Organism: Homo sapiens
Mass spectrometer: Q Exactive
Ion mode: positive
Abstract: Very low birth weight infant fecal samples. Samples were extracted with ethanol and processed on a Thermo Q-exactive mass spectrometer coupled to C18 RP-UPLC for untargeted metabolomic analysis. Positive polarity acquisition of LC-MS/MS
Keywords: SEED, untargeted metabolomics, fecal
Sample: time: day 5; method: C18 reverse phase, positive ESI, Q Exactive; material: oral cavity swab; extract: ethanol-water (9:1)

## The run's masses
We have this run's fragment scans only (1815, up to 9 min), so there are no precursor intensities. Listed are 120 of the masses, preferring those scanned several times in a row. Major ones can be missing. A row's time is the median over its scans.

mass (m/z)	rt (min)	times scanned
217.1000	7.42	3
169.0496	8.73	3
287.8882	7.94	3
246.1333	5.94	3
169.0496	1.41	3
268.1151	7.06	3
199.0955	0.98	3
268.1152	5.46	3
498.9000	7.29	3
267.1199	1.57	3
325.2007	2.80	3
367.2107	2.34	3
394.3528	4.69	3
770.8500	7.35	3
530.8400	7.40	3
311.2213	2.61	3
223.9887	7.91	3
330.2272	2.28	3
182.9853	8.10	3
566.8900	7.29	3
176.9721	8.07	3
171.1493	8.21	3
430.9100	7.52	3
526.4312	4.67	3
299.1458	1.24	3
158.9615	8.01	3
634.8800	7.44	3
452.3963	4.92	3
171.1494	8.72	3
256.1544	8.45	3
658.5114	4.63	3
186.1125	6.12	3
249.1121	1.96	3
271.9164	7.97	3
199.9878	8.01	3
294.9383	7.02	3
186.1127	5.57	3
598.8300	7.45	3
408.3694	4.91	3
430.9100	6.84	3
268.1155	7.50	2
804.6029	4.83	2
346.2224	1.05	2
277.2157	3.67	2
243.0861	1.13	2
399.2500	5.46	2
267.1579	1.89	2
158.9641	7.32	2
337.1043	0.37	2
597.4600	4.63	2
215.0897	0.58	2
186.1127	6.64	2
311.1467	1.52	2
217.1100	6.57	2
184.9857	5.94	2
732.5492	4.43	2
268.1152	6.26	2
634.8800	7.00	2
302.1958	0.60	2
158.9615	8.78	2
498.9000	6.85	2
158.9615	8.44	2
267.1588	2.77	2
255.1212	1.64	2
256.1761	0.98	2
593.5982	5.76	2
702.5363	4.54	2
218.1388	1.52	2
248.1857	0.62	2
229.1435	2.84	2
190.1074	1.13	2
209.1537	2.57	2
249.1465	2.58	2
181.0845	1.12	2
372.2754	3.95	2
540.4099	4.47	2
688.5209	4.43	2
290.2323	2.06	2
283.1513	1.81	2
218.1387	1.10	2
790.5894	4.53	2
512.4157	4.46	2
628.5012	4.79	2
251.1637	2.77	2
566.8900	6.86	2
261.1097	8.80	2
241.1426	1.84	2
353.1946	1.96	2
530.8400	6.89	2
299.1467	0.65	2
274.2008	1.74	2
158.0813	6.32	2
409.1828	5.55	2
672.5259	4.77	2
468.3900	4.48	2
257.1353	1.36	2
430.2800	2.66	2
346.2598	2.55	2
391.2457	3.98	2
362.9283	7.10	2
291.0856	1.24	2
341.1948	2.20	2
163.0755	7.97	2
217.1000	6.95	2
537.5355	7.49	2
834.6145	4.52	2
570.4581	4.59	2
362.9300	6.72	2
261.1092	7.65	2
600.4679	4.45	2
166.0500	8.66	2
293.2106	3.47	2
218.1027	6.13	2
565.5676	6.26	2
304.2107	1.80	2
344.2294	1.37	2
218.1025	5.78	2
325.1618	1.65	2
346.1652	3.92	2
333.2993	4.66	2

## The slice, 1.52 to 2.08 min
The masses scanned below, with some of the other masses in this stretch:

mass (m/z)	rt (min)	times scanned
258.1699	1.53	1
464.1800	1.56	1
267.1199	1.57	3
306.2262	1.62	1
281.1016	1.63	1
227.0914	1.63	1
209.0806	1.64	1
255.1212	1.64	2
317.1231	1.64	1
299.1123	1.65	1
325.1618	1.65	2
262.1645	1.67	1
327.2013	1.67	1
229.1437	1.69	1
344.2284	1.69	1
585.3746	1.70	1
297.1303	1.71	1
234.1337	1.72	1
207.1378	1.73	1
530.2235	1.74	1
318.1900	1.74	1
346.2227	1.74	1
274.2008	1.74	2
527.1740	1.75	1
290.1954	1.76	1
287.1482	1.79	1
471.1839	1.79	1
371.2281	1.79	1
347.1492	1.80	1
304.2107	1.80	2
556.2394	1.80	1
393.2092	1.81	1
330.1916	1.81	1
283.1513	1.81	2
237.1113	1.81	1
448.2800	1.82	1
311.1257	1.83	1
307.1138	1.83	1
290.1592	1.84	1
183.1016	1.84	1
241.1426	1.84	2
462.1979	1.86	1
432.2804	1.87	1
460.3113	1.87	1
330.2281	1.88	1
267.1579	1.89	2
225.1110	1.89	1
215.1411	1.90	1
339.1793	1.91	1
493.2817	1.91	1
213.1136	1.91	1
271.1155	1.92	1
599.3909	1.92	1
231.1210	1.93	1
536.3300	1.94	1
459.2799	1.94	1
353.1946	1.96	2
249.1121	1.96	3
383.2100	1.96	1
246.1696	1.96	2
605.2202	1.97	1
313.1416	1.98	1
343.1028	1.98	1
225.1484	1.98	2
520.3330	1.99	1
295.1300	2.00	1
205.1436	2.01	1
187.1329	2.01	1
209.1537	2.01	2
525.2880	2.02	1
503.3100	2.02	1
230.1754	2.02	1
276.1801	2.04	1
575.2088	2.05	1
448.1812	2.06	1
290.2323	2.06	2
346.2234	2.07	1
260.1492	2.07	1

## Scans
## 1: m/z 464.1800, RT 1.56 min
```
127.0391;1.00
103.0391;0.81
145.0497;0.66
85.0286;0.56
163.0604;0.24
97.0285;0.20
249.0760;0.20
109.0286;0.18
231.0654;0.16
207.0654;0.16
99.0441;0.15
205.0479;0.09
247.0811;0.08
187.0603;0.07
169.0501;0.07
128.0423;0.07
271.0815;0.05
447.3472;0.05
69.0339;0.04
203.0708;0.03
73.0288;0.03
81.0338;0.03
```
[M+NH4]+ of C19H26O12; a weak lead is COc1cc(OC2OC(COC(=O)CC(C)(O)CC(=O)O)C(O)C(O)C2O)ccc1O or something close to it. Confidence 0.51.
Peak formulas, by exact mass: 85.0286 C4H5O2+; 97.0285 C5H5O2+; 99.0441 C5H7O2+; 103.0391 C4H7O3+; 109.0286 C6H5O2+; 127.0391 C6H7O3+; 145.0497 C6H9O4+; 163.0604 C6H11O5+; 169.0501 C8H9O4+; 187.0603 C8H11O5+; 207.0654 C11H11O4+; 231.0654 C13H11O4+; 247.0811 C10H15O7+; 249.0760 C13H13O5+; 271.0815 C12H15O7+
Chance of each structure for C19H26O12 [M+NH4]+: COc1cc(OC2OC(COC(=O)CC(C)(O)CC(=O)O)C(O)C(O)C2O)ccc1O (28%); something else (72%)

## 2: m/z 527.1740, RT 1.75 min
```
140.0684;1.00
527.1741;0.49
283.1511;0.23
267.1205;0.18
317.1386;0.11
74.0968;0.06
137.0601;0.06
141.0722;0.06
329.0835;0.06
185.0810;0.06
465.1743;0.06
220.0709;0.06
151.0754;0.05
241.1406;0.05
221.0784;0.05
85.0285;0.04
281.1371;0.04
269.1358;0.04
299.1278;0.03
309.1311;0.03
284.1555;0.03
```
Tentative composition C22H32NaO13+. Much of the strong signal is not assigned to this ion.

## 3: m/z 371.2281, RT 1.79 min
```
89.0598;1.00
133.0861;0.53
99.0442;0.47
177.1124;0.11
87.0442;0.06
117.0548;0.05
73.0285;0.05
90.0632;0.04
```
Likely Octaethylene glycol, OCCOCCOCCOCCOCCOCCOCCOCCO (C16H34O9, [M+H]+). Confidence 0.75.
Peak formulas, by exact mass: 73.0285 C3H5O2+; 87.0442 C4H7O2+; 89.0598 C4H9O2+ from *CCOCCO; 99.0442 C5H7O2+; 117.0548 C5H9O3+; 133.0861 C6H13O3+ from *CCOCCOCCO; 177.1124 C8H17O4+ from *CCOCCOCCOCCO
Chance of each structure for C16H34O9 [M+H]+: Octaethylene glycol, OCCOCCOCCOCCOCCOCCOCCOCCO (75%); something else (25%)

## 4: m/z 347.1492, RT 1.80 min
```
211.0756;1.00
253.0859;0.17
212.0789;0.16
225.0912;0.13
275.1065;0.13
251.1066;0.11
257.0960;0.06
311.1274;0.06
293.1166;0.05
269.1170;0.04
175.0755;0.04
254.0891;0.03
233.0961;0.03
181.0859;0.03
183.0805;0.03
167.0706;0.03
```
[M+H]+ of C19H22O6; a weak lead is Oc1ccc2cc1-c1cc(ccc1O)CC(O)C(O)CC(O)C(O)C2 or something close to it. Confidence 0.51.
Peak formulas, by exact mass: 211.0756 C14H11O2+; 225.0912 C15H13O2+; 251.1066 C17H15O2+; 253.0859 C16H13O3+; 257.0960 C19H13O+; 269.1170 C17H17O3+; 275.1065 C19H15O2+; 293.1166 C19H17O3+; 311.1274 C19H19O4+
Chance of each structure for C19H22O6 [M+H]+: Oc1ccc2cc1-c1cc(ccc1O)CC(O)C(O)CC(O)C(O)C2 (35%); Oc1ccc2cc1-c1cc(ccc1O)CC(O)C(O)C(O)CC(O)C2 (11%); something else (54%)

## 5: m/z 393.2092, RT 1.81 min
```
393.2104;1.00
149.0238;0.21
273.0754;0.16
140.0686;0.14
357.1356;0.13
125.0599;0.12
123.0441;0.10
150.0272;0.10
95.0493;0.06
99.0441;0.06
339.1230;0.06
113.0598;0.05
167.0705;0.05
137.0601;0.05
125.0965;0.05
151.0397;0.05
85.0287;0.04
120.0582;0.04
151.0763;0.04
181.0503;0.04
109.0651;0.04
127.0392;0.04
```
Comes out with scan 3, and the two masses fit one molecule, C16H34O9, as [M+H]+ there and [M+Na]+ here. Likely Octaethylene glycol, OCCOCCOCCOCCOCCOCCOCCOCCO (C16H34O9, [M+Na]+). Confidence 0.81. Class: Organooxygen compounds. Another ion of the same compound would help confirm this.
Peak formulas, by exact mass: 85.0287 C4H5O2+; 95.0493 C6H7O+; 99.0441 C5H7O2+; 109.0651 C7H9O+; 113.0598 C6H9O2+; 123.0441 C7H7O2+; 125.0599 C7H9O2+; 125.0965 C8H13O+; 127.0392 C6H7O3+; 137.0601 C8H9O2+; 149.0238 C8H5O3+; 151.0397 C8H7O3+; 151.0763 C9H11O2+; 167.0705 C9H11O3+; 181.0503 C9H9O4+; 393.2104 C16H34NaO9+ precursor

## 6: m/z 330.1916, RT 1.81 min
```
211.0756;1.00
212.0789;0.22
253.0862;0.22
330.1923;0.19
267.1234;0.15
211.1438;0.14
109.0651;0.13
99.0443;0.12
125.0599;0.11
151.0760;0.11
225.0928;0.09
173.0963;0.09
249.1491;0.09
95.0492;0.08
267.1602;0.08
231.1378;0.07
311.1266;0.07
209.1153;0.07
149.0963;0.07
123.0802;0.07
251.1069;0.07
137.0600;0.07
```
The ion is C16H28NO6+. This scan alone may not settle the call. Much of the strong signal is not assigned to this ion.

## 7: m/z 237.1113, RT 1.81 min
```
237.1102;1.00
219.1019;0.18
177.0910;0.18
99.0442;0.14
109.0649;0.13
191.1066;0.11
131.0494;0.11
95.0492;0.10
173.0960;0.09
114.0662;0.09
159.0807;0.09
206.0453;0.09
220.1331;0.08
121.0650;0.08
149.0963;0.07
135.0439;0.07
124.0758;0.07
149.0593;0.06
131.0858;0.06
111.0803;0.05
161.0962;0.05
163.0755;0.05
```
Likely formula C11H18O4 ([M+Na]+, ion C11H18NaO4+). Another ion of the same compound would help confirm this. Confidence 0.85.
Peak formulas, by exact mass: 95.0492 C6H7O+; 99.0442 C5H7O2+; 109.0649 C7H9O+; 111.0803 C7H11O+; 121.0650 C8H9O+; 131.0494 C9H7O+; 131.0858 C10H11+; 135.0439 C8H7O2+; 149.0593 C9H9O2+; 149.0963 C10H13O+; 159.0807 C11H11O+; 161.0962 C11H13O+; 163.0755 C10H11O2+; 177.0910 C11H13O2+; 237.1102 C11H18NaO4+ precursor

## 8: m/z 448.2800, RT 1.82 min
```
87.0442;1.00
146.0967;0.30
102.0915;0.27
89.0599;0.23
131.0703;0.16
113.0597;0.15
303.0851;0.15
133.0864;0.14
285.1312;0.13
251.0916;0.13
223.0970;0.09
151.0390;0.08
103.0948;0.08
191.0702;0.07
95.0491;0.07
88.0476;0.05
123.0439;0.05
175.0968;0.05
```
By mass alone: 146.0967 C10H12N+, 133.0864 C6H13O3+, 89.0599 C4H9O2+, 87.0442 C4H7O2+. Ranked ion formulas (unconfirmed): C24H38N3O5+ 0.10.

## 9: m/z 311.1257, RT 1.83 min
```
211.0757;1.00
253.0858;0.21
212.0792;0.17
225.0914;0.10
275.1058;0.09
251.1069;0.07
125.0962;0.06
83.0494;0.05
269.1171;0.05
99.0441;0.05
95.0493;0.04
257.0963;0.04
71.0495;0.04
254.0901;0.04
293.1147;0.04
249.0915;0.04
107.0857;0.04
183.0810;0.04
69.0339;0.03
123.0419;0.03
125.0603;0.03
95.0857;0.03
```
Appears at about the same time as scan 4, and the two masses fit one molecule, C19H22O6, as [M+H]+ there and [M+H-2H2O]+ here. That would make the ion C19H19O4+.
Peak formulas, by exact mass: 83.0494 C5H7O+; 95.0493 C6H7O+; 99.0441 C5H7O2+; 125.0962 C8H13O+; 211.0757 C14H11O2+; 225.0914 C15H13O2+; 251.1069 C17H15O2+; 253.0858 C16H13O3+; 257.0963 C19H13O+; 269.1171 C17H17O3+; 275.1058 C19H15O2+

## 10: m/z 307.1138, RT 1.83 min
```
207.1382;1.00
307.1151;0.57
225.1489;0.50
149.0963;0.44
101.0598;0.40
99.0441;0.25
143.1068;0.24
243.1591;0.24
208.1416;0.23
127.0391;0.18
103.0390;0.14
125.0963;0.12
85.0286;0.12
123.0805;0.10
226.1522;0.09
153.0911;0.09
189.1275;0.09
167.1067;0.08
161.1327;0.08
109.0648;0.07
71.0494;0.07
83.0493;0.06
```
Tentative composition C14H20NaO6+. Another ion of the same compound would help confirm this. Confidence 0.51.
Peak formulas, by exact mass: 71.0494 C4H7O+; 83.0493 C5H7O+; 85.0286 C4H5O2+; 99.0441 C5H7O2+; 101.0598 C5H9O2+; 103.0390 C4H7O3+; 109.0648 C7H9O+; 123.0805 C8H11O+; 125.0963 C8H13O+; 127.0391 C6H7O3+; 143.1068 C8H15O2+; 149.0963 C10H13O+; 153.0911 C9H13O2+; 161.1327 C12H17+; 167.1067 C10H15O2+; 189.1275 C13H17O+; 307.1151 C14H20NaO6+ precursor

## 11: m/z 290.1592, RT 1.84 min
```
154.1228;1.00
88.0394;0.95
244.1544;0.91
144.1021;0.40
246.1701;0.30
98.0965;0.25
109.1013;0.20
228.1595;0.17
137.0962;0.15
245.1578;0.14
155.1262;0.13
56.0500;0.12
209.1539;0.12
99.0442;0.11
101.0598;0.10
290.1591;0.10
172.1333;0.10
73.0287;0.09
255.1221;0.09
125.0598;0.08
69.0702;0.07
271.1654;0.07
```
Likely formula C13H23NO6 ([M+H]+, ion C13H24NO6+). Confidence 0.77.
Peak formulas, by exact mass: 56.0500 C3H6N+; 69.0702 C5H9+; 73.0287 C3H5O2+; 88.0394 C3H6NO2+; 98.0965 C6H12N+; 99.0442 C5H7O2+; 101.0598 C5H9O2+; 109.1013 C8H13+; 125.0598 C7H9O2+; 137.0962 C9H13O+; 144.1021 C7H14NO2+; 154.1228 C9H16NO+; 172.1333 C9H18NO2+; 228.1595 C12H22NO3+; 244.1544 C12H22NO4+; 246.1701 C12H24NO4+; 255.1221 C13H19O5+; 290.1591 C13H24NO6+ precursor

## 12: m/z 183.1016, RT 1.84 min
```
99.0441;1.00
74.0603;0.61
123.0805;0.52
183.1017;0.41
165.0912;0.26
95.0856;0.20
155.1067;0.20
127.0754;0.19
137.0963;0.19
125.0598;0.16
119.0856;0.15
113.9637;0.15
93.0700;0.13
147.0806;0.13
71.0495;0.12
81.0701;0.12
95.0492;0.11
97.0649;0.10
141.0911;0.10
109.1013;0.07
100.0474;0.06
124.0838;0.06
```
Likely formula C10H14O3 ([M+H]+, ion C10H15O3+). Confidence 0.89.
Peak formulas, by exact mass: 71.0495 C4H7O+; 81.0701 C6H9+; 93.0700 C7H9+; 95.0492 C6H7O+; 95.0856 C7H11+; 97.0649 C6H9O+; 99.0441 C5H7O2+; 109.1013 C8H13+; 119.0856 C9H11+; 123.0805 C8H11O+; 125.0598 C7H9O2+; 127.0754 C7H11O2+; 137.0963 C9H13O+; 141.0911 C8H13O2+; 147.0806 C10H11O+; 155.1067 C9H15O2+; 165.0912 C10H13O2+; 183.1017 C10H15O3+ precursor

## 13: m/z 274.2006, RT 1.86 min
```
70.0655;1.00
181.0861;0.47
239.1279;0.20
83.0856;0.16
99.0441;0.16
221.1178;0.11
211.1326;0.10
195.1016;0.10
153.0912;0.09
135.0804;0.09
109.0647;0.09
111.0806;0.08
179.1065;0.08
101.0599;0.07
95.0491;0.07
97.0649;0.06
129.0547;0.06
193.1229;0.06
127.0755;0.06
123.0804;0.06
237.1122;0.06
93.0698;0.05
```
Tentative composition C14H28NO4+. Confidence 0.81.
Peak formulas, by exact mass: 83.0856 C6H11+; 93.0698 C7H9+; 95.0491 C6H7O+; 97.0649 C6H9O+; 99.0441 C5H7O2+; 101.0599 C5H9O2+; 109.0647 C7H9O+; 111.0806 C7H11O+; 123.0804 C8H11O+; 127.0755 C7H11O2+; 129.0547 C6H9O3+; 135.0804 C9H11O+; 179.1065 C11H15O2+; 193.1229 C12H17O2+; 211.1326 C12H19O3+

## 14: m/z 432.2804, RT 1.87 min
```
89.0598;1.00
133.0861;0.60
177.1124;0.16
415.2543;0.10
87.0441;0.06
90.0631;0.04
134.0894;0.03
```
Likely Nonaethylene glycol, OCCOCCOCCOCCOCCOCCOCCOCCOCCO (C18H38O10, [M+NH4]+). Confidence 0.88.
Peak formulas, by exact mass: 87.0441 C4H7O2+; 89.0598 C4H9O2+ from *CCOCCO; 133.0861 C6H13O3+ from *CCOCCOCCO; 177.1124 C8H17O4+ from *CCOCCOCCOCCO; 415.2543 C18H39O10+
Chance of each structure for C18H38O10 [M+NH4]+: Nonaethylene glycol, OCCOCCOCCOCCOCCOCCOCCOCCOCCO (88%); something else (12%)

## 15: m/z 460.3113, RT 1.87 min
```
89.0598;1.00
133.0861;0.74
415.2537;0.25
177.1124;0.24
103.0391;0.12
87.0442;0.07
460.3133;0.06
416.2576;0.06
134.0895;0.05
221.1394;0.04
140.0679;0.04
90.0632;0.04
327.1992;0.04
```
[M+NH4]+ of C20H42O10; best candidate, uncertain: PEG-10EO, CCOCCOCCOCCOCCOCCOCCOCCOCCOCCO. Confidence 0.55.
Peak formulas, by exact mass: 87.0442 C4H7O2+; 89.0598 C4H9O2+; 103.0391 C4H7O3+; 133.0861 C6H13O3+; 177.1124 C8H17O4+; 221.1394 C10H21O5+; 415.2537 C18H39O10+; 460.3133 C20H46NO10+ precursor
Chance of each structure for C20H42O10 [M+NH4]+: PEG-10EO, CCOCCOCCOCCOCCOCCOCCOCCOCCOCCO (55%); something else (45%)

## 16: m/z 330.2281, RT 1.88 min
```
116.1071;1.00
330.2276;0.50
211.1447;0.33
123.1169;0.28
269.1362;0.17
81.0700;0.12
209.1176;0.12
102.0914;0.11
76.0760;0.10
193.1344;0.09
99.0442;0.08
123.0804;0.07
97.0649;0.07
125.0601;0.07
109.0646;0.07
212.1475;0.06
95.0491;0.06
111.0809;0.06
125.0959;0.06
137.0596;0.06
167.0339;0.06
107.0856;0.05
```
Tentative composition C17H32NO5+. Confidence 0.81.
Peak formulas, by exact mass: 76.0760 C3H10NO+; 81.0700 C6H9+; 95.0491 C6H7O+; 97.0649 C6H9O+; 99.0442 C5H7O2+; 102.0914 C5H12NO+; 107.0856 C8H11+; 109.0646 C7H9O+; 111.0809 C7H11O+; 116.1071 C6H14NO+; 123.0804 C8H11O+; 123.1169 C9H15+; 125.0601 C7H9O2+; 125.0959 C8H13O+; 137.0596 C8H9O2+; 167.0339 C8H7O4+; 330.2276 C17H32NO5+ precursor

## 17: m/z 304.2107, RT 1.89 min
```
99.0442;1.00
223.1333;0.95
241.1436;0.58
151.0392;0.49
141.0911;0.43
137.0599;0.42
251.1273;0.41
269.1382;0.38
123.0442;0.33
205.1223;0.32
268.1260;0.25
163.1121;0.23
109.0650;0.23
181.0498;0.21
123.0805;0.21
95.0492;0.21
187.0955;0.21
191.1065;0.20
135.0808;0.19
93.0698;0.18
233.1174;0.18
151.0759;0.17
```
By mass alone: 93.0698 C7H9+. Ranked ion formulas (unconfirmed): C15H30NO5+ 0.26.

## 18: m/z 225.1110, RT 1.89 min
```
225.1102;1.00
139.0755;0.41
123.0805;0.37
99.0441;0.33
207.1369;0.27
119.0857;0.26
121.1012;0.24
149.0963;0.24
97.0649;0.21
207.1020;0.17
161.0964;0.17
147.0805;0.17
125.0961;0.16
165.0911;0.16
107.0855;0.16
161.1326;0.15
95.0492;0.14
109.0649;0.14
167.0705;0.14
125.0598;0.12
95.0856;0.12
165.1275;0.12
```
Mass differences fit C2H4O2 to 165.0911. Ranked ion formulas (unconfirmed): C12H17O4+ 0.79. If right, neutral C12H16O4, [M+H]+. Assuming C12H17O4+: fragments: 207.1020 C12H15O3+, 167.0705 C9H11O3+, 165.0911 C10H13O2+, 161.0964 C11H13O+, 149.0963 C10H13O+, 147.0805 C10H11O+, 139.0755 C8H11O2+, 125.0961 C8H13O+, 125.0598 C7H9O2+, 123.0805 C8H11O+, 121.1012 C9H13+, 119.0857 C9H11+, 109.0649 C7H9O+, 107.0855 C8H11+, 99.0441 C5H7O2+, 97.0649 C6H9O+, 95.0856 C7H11+, 95.0492 C6H7O+.

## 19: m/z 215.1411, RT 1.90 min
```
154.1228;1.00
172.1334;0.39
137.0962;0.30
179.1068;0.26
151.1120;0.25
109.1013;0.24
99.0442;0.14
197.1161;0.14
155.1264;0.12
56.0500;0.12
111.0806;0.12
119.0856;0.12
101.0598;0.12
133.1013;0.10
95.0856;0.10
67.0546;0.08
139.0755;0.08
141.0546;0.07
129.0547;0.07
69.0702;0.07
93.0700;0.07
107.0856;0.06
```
By mass alone: 133.1013 C10H13+, 119.0856 C9H11+, 109.1013 C8H13+, 107.0856 C8H11+, 95.0856 C7H11+, 93.0700 C7H9+, 69.0702 C5H9+, 67.0546 C5H7+, 56.0500 C3H6N+.

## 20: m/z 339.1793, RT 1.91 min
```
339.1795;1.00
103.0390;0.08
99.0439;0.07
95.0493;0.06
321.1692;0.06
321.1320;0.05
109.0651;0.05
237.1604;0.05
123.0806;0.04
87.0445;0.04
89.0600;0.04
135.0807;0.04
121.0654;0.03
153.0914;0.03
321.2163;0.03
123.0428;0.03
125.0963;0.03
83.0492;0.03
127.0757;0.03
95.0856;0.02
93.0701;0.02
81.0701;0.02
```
Tentative composition C18H27O6+. This scan alone may not settle the call. Confidence 0.79.
Peak formulas, by exact mass: 81.0701 C6H9+; 83.0492 C5H7O+; 87.0445 C4H7O2+; 89.0600 C4H9O2+; 93.0701 C7H9+; 95.0493 C6H7O+; 95.0856 C7H11+; 99.0439 C5H7O2+; 103.0390 C4H7O3+; 109.0651 C7H9O+; 121.0654 C8H9O+; 123.0806 C8H11O+; 125.0963 C8H13O+; 127.0757 C7H11O2+; 135.0807 C9H11O+; 153.0914 C9H13O2+; 321.1692 C18H25O5+; 339.1795 C18H27O6+ precursor

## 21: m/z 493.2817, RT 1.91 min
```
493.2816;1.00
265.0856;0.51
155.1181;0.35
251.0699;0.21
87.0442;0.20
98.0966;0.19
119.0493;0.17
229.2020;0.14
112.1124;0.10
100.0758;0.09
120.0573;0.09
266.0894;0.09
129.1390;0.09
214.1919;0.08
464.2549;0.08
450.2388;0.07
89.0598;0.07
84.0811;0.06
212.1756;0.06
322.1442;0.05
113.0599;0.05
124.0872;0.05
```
[M+H]+ of C28H36N4O4; a weak lead is O=C1C2c3cc(ccc3OC2c2ccc(O)cc2)C2CC(O)=NCCCN1CCCCNCCCN2 or something close to it. Confidence 0.51.
Peak formulas, by exact mass: 84.0811 C5H10N+; 87.0442 C4H7O2+; 98.0966 C6H12N+; 100.0758 C5H10NO+; 112.1124 C7H14N+; 113.0599 C6H9O2+; 119.0493 C8H7O+; 120.0573 C8H8O+•; 124.0872 C6H10N3+; 129.1390 C7H17N2+; 155.1181 C8H15N2O+; 212.1756 C11H22N3O+; 214.1919 C11H24N3O+; 229.2020 C11H25N4O+; 251.0699 C16H11O3+; 265.0856 C17H13O3+; 322.1442 C20H20NO3+; 450.2388 C26H32N3O4+; 464.2549 C27H34N3O4+; 493.2816 C28H37N4O4+ precursor
Chance of each structure for C28H36N4O4 [M+H]+: O=C1C2c3cc(ccc3OC2c2ccc(O)cc2)C2CC(O)=NCCCN1CCCCNCCCN2 (35%); O=C1CC2NCCCNCCCCN(CCCN1)C(=O)C=Cc1ccc(O)c(c1)Oc1ccc2cc1 (8%); O=C1CC2NCCCNCCCCN(CCCN1)C(=O)C1c3c(cccc32)OC1c1ccc(O)cc1 (7%); something else (50%)

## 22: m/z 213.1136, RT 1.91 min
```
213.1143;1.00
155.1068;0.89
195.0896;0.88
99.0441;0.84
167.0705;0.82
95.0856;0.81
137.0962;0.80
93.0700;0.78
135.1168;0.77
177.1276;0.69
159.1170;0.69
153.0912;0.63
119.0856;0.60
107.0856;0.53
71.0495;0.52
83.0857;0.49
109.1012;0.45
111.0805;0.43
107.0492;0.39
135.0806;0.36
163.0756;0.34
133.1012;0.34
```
By mass alone: 159.1170 C12H15+, 135.1168 C10H15+, 133.1012 C10H13+, 119.0856 C9H11+, 109.1012 C8H13+, 107.0856 C8H11+, 95.0856 C7H11+, 93.0700 C7H9+, 83.0857 C6H11+, 71.0495 C4H7O+.

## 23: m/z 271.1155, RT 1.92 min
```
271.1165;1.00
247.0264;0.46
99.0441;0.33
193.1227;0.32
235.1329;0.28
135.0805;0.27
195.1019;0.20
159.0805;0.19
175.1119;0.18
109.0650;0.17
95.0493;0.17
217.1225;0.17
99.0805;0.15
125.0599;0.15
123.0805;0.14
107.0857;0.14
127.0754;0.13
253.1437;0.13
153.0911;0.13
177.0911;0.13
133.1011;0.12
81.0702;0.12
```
The ion is C11H20NaO6+. Another ion of the same compound would help confirm this. Confidence 0.98.
Peak formulas, by exact mass: 81.0702 C6H9+; 95.0493 C6H7O+; 99.0441 C5H7O2+; 99.0805 C6H11O+; 107.0857 C8H11+; 109.0650 C7H9O+; 123.0805 C8H11O+; 125.0599 C7H9O2+; 127.0754 C7H11O2+; 133.1011 C10H13+; 135.0805 C9H11O+; 153.0911 C9H13O2+; 177.0911 C11H13O2+; 195.1019 C11H15O3+; 271.1165 C11H20NaO6+ precursor

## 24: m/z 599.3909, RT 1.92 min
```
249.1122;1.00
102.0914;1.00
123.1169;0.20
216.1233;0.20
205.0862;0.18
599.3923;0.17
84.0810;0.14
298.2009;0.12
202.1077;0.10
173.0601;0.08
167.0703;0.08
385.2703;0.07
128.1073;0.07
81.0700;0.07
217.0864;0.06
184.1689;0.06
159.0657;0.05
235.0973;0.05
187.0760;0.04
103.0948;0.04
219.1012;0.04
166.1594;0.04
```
By mass alone: 123.1169 C9H15+, 84.0810 C5H10N+, 81.0700 C6H9+.

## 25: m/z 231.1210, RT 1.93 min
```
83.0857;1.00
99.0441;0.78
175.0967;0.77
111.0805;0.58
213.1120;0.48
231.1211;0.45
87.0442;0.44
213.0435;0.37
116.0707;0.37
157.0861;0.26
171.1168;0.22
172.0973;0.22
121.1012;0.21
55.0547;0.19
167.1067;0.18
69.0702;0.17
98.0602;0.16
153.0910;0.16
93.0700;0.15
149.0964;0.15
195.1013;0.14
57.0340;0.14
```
Likely formula C11H18O5 ([M+H]+, ion C11H19O5+). Confidence 0.86.
Peak formulas, by exact mass: 55.0547 C4H7+; 57.0340 C3H5O+; 69.0702 C5H9+; 83.0857 C6H11+; 87.0442 C4H7O2+; 93.0700 C7H9+; 99.0441 C5H7O2+; 111.0805 C7H11O+; 121.1012 C9H13+; 149.0964 C10H13O+; 153.0910 C9H13O2+; 157.0861 C8H13O3+; 167.1067 C10H15O2+; 175.0967 C8H15O4+; 195.1013 C11H15O3+; 213.1120 C11H17O4+; 231.1211 C11H19O5+ precursor
Chance of each structure for C11H18O5 [M+H]+: 8-(oxiran-2-ylmethoxy)-8-oxooctanoic acid, O=C(O)CCCCCCC(=O)OCC1CO1 (28%); something else (72%)

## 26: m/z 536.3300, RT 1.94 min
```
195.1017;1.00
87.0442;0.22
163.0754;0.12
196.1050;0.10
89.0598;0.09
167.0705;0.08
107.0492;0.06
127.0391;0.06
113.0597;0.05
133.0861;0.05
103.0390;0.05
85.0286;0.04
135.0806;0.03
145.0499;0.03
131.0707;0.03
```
Likely formula C22H46O13 ([M+NH4]+, ion C22H50NO13+). This scan alone may not settle the call. Confidence 0.72.
Peak formulas, by exact mass: 85.0286 C4H5O2+; 87.0442 C4H7O2+; 89.0598 C4H9O2+; 103.0390 C4H7O3+; 107.0492 C7H7O+; 113.0597 C6H9O2+; 127.0391 C6H7O3+; 133.0861 C6H13O3+; 163.0754 C10H11O2+; 167.0705 C9H11O3+; 195.1017 C11H15O3+

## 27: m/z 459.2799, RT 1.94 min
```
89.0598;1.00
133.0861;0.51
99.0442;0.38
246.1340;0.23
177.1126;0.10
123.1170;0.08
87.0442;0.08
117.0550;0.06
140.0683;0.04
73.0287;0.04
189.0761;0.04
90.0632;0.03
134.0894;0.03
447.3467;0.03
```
Likely decaethylene glycol, OCCOCCOCCOCCOCCOCCOCCOCCOCCOCCO (C20H42O11, [M+H]+). Confidence 0.74. Class: Organooxygen compounds.
Peak formulas, by exact mass: 73.0287 C3H5O2+; 87.0442 C4H7O2+; 89.0598 C4H9O2+ from *CCOCCO; 99.0442 C5H7O2+; 117.0550 C5H9O3+; 123.1170 C9H15+; 133.0861 C6H13O3+ from *CCOCCOCCO; 177.1126 C8H17O4+ from *CCOCCOCCOCCO
Chance of each structure for C20H42O11 [M+H]+: decaethylene glycol, OCCOCCOCCOCCOCCOCCOCCOCCOCCOCCO (74%); something else (26%)

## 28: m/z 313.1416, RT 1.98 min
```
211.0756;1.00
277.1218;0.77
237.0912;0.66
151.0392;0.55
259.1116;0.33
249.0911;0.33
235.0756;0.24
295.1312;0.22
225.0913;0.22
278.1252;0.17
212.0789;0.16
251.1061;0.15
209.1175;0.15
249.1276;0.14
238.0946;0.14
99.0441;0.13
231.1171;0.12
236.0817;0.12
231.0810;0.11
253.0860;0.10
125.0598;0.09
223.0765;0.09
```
Likely formula C19H20O4 ([M+H]+, ion C19H21O4+). This scan alone may not settle the call. Confidence 0.77.
Peak formulas, by exact mass: 99.0441 C5H7O2+; 125.0598 C7H9O2+; 151.0392 C8H7O3+; 209.1175 C12H17O3+; 211.0756 C14H11O2+; 223.0765 C15H11O2+; 225.0913 C15H13O2+; 231.0810 C17H11O+; 231.1171 C18H15+; 235.0756 C16H11O2+; 237.0912 C16H13O2+; 249.0911 C17H13O2+; 249.1276 C18H17O+; 251.1061 C17H15O2+; 253.0860 C16H13O3+; 259.1116 C19H15O+; 277.1218 C19H17O2+; 295.1312 C19H19O3+

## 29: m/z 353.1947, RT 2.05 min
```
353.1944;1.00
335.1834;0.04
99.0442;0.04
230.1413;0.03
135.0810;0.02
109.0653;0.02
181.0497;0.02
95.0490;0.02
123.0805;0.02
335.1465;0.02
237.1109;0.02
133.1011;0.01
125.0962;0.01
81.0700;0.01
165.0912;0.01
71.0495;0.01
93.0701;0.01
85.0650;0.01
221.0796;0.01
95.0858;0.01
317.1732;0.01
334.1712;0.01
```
Tentative composition C17H30NaO6+. This scan alone may not settle the call. Confidence 0.70.
Peak formulas, by exact mass: 71.0495 C4H7O+; 81.0700 C6H9+; 85.0650 C5H9O+; 93.0701 C7H9+; 95.0490 C6H7O+; 95.0858 C7H11+; 99.0442 C5H7O2+; 109.0653 C7H9O+; 123.0805 C8H11O+; 125.0962 C8H13O+; 133.1011 C10H13+; 135.0810 C9H11O+; 165.0912 C10H13O2+; 181.0497 C9H9O4+; 221.0796 C10H14NaO4+; 237.1109 C11H18NaO4+; 335.1834 C17H28NaO5+; 353.1944 C17H30NaO6+ precursor

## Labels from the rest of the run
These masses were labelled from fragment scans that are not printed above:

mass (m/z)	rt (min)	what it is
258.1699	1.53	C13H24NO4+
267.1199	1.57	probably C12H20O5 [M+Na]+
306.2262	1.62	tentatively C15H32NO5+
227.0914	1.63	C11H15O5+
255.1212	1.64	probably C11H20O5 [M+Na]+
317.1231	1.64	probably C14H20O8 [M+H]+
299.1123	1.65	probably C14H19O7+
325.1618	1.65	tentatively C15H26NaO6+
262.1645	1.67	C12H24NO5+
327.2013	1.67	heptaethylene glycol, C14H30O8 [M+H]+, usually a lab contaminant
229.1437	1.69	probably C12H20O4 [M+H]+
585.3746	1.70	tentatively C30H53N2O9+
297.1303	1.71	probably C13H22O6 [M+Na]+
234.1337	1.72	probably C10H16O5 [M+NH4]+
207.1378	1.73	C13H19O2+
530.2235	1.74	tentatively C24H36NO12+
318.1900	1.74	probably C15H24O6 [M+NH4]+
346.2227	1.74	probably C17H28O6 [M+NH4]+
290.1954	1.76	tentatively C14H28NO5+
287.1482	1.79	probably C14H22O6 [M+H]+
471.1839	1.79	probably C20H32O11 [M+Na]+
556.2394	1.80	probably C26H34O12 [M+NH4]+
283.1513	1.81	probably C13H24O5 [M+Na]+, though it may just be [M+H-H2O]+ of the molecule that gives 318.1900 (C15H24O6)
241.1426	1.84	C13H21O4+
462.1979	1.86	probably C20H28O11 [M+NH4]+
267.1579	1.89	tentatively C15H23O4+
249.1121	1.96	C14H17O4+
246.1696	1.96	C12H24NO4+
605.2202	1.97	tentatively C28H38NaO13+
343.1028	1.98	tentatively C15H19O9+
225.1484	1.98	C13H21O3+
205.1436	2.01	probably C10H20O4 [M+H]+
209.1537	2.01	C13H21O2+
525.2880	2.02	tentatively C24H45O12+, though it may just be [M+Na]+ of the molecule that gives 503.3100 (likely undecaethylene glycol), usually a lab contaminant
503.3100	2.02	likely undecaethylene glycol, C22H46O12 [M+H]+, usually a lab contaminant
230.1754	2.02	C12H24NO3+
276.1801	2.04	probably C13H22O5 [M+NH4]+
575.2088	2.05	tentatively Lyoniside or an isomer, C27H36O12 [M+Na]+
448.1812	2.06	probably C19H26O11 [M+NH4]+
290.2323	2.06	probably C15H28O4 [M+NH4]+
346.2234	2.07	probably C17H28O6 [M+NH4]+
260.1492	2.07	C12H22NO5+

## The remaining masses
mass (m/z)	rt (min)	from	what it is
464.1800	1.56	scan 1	tentatively COc1cc(OC2OC(COC(=O)CC(C)(O)CC(=O)O)C(O)C(O)C2O)ccc1O or an isomer, C19H26O12 [M+NH4]+
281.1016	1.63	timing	probably [M+H-2H2O]+ of the molecule that gives 317.1231 (C14H20O8)
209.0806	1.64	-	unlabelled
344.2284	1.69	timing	probably [M+NH4]+ of the molecule that gives 327.2013 (heptaethylene glycol), usually a lab contaminant
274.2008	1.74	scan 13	tentatively C14H28NO4+
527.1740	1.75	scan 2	tentatively C22H32NaO13+ (the spectrum may be mixed)
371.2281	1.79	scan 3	likely Octaethylene glycol, C16H34O9 [M+H]+, usually a lab contaminant
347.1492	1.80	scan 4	tentatively Oc1ccc2cc1-c1cc(ccc1O)CC(O)C(O)CC(O)C(O)C2 or an isomer, C19H22O6 [M+H]+
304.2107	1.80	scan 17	unlabelled
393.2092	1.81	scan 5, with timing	probably [M+Na]+ of the molecule that gives 371.2281 (likely Octaethylene glycol), usually a lab contaminant
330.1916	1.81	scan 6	probably C16H28NO6+ (the spectrum may be mixed)
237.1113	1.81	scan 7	probably C11H18O4 [M+Na]+
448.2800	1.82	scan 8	unlabelled
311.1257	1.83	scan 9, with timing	probably [M+H-2H2O]+ of the molecule that gives 347.1492 (tentatively Oc1ccc2cc1-c1cc(ccc1O)CC(O)C(O)CC(O)C(O)C2 or an isomer)
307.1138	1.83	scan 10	tentatively C14H20NaO6+
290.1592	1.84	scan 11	probably C13H23NO6 [M+H]+
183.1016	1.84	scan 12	probably C10H14O3 [M+H]+
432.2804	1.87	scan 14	likely Nonaethylene glycol, C18H38O10 [M+NH4]+, usually a lab contaminant
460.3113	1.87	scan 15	tentatively PEG-10EO, C20H42O10 [M+NH4]+, usually a lab contaminant
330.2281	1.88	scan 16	tentatively C17H32NO5+
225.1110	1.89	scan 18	unlabelled
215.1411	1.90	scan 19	unlabelled
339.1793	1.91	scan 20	tentatively C18H27O6+
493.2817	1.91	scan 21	tentatively O=C1C2c3cc(ccc3OC2c2ccc(O)cc2)C2CC(O)=NCCCN1CCCCNCCCN2 or an isomer, C28H36N4O4 [M+H]+
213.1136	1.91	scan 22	unlabelled
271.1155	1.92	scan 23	probably C11H20NaO6+
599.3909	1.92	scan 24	unlabelled
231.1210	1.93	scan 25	probably C11H18O5 [M+H]+
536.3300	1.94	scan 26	probably C22H46O13 [M+NH4]+
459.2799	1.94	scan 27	likely decaethylene glycol, C20H42O11 [M+H]+, usually a lab contaminant
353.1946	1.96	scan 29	tentatively C17H30NaO6+
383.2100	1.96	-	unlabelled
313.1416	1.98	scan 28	probably C19H20O4 [M+H]+
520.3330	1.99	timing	probably [M+NH4]+ of the molecule that gives 503.3100 (likely undecaethylene glycol), usually a lab contaminant
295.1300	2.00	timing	probably [M+H-H2O]+ of the molecule that gives 313.1416 (C19H20O4)
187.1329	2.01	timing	probably [M+H-H2O]+ of the molecule that gives 205.1436 (C10H20O4)

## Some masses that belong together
- At 1.64 min, 2 masses probably come from one molecule, C14H20O8: 317.1231 [M+H]+ and 281.1016 [M+H-2H2O]+.
- At 1.67 min, 2 masses probably come from one molecule, heptaethylene glycol (C14H30O8), usually a lab contaminant: 327.2013 [M+H]+ and 344.2284 [M+NH4]+.
- At 1.79 min, 2 masses probably come from one molecule, likely Octaethylene glycol (C16H34O9), usually a lab contaminant: 371.2281 [M+H]+ and 393.2092 [M+Na]+.
- At 1.80 min, 2 masses probably come from one molecule, tentatively Oc1ccc2cc1-c1cc(ccc1O)CC(O)C(O)CC(O)C(O)C2 or an isomer (C19H22O6): 347.1492 [M+H]+ and 311.1257 [M+H-2H2O]+.
- At 1.98 min, 2 masses probably come from one molecule, C19H20O4: 313.1416 [M+H]+ and 295.1300 [M+H-H2O]+.
- At 2.01 min, 2 masses probably come from one molecule, C10H20O4: 205.1436 [M+H]+ and 187.1329 [M+H-H2O]+.
- At 2.02 min, 2 masses probably come from one molecule, likely undecaethylene glycol (C22H46O12), usually a lab contaminant: 503.3100 [M+H]+ and 520.3330 [M+NH4]+.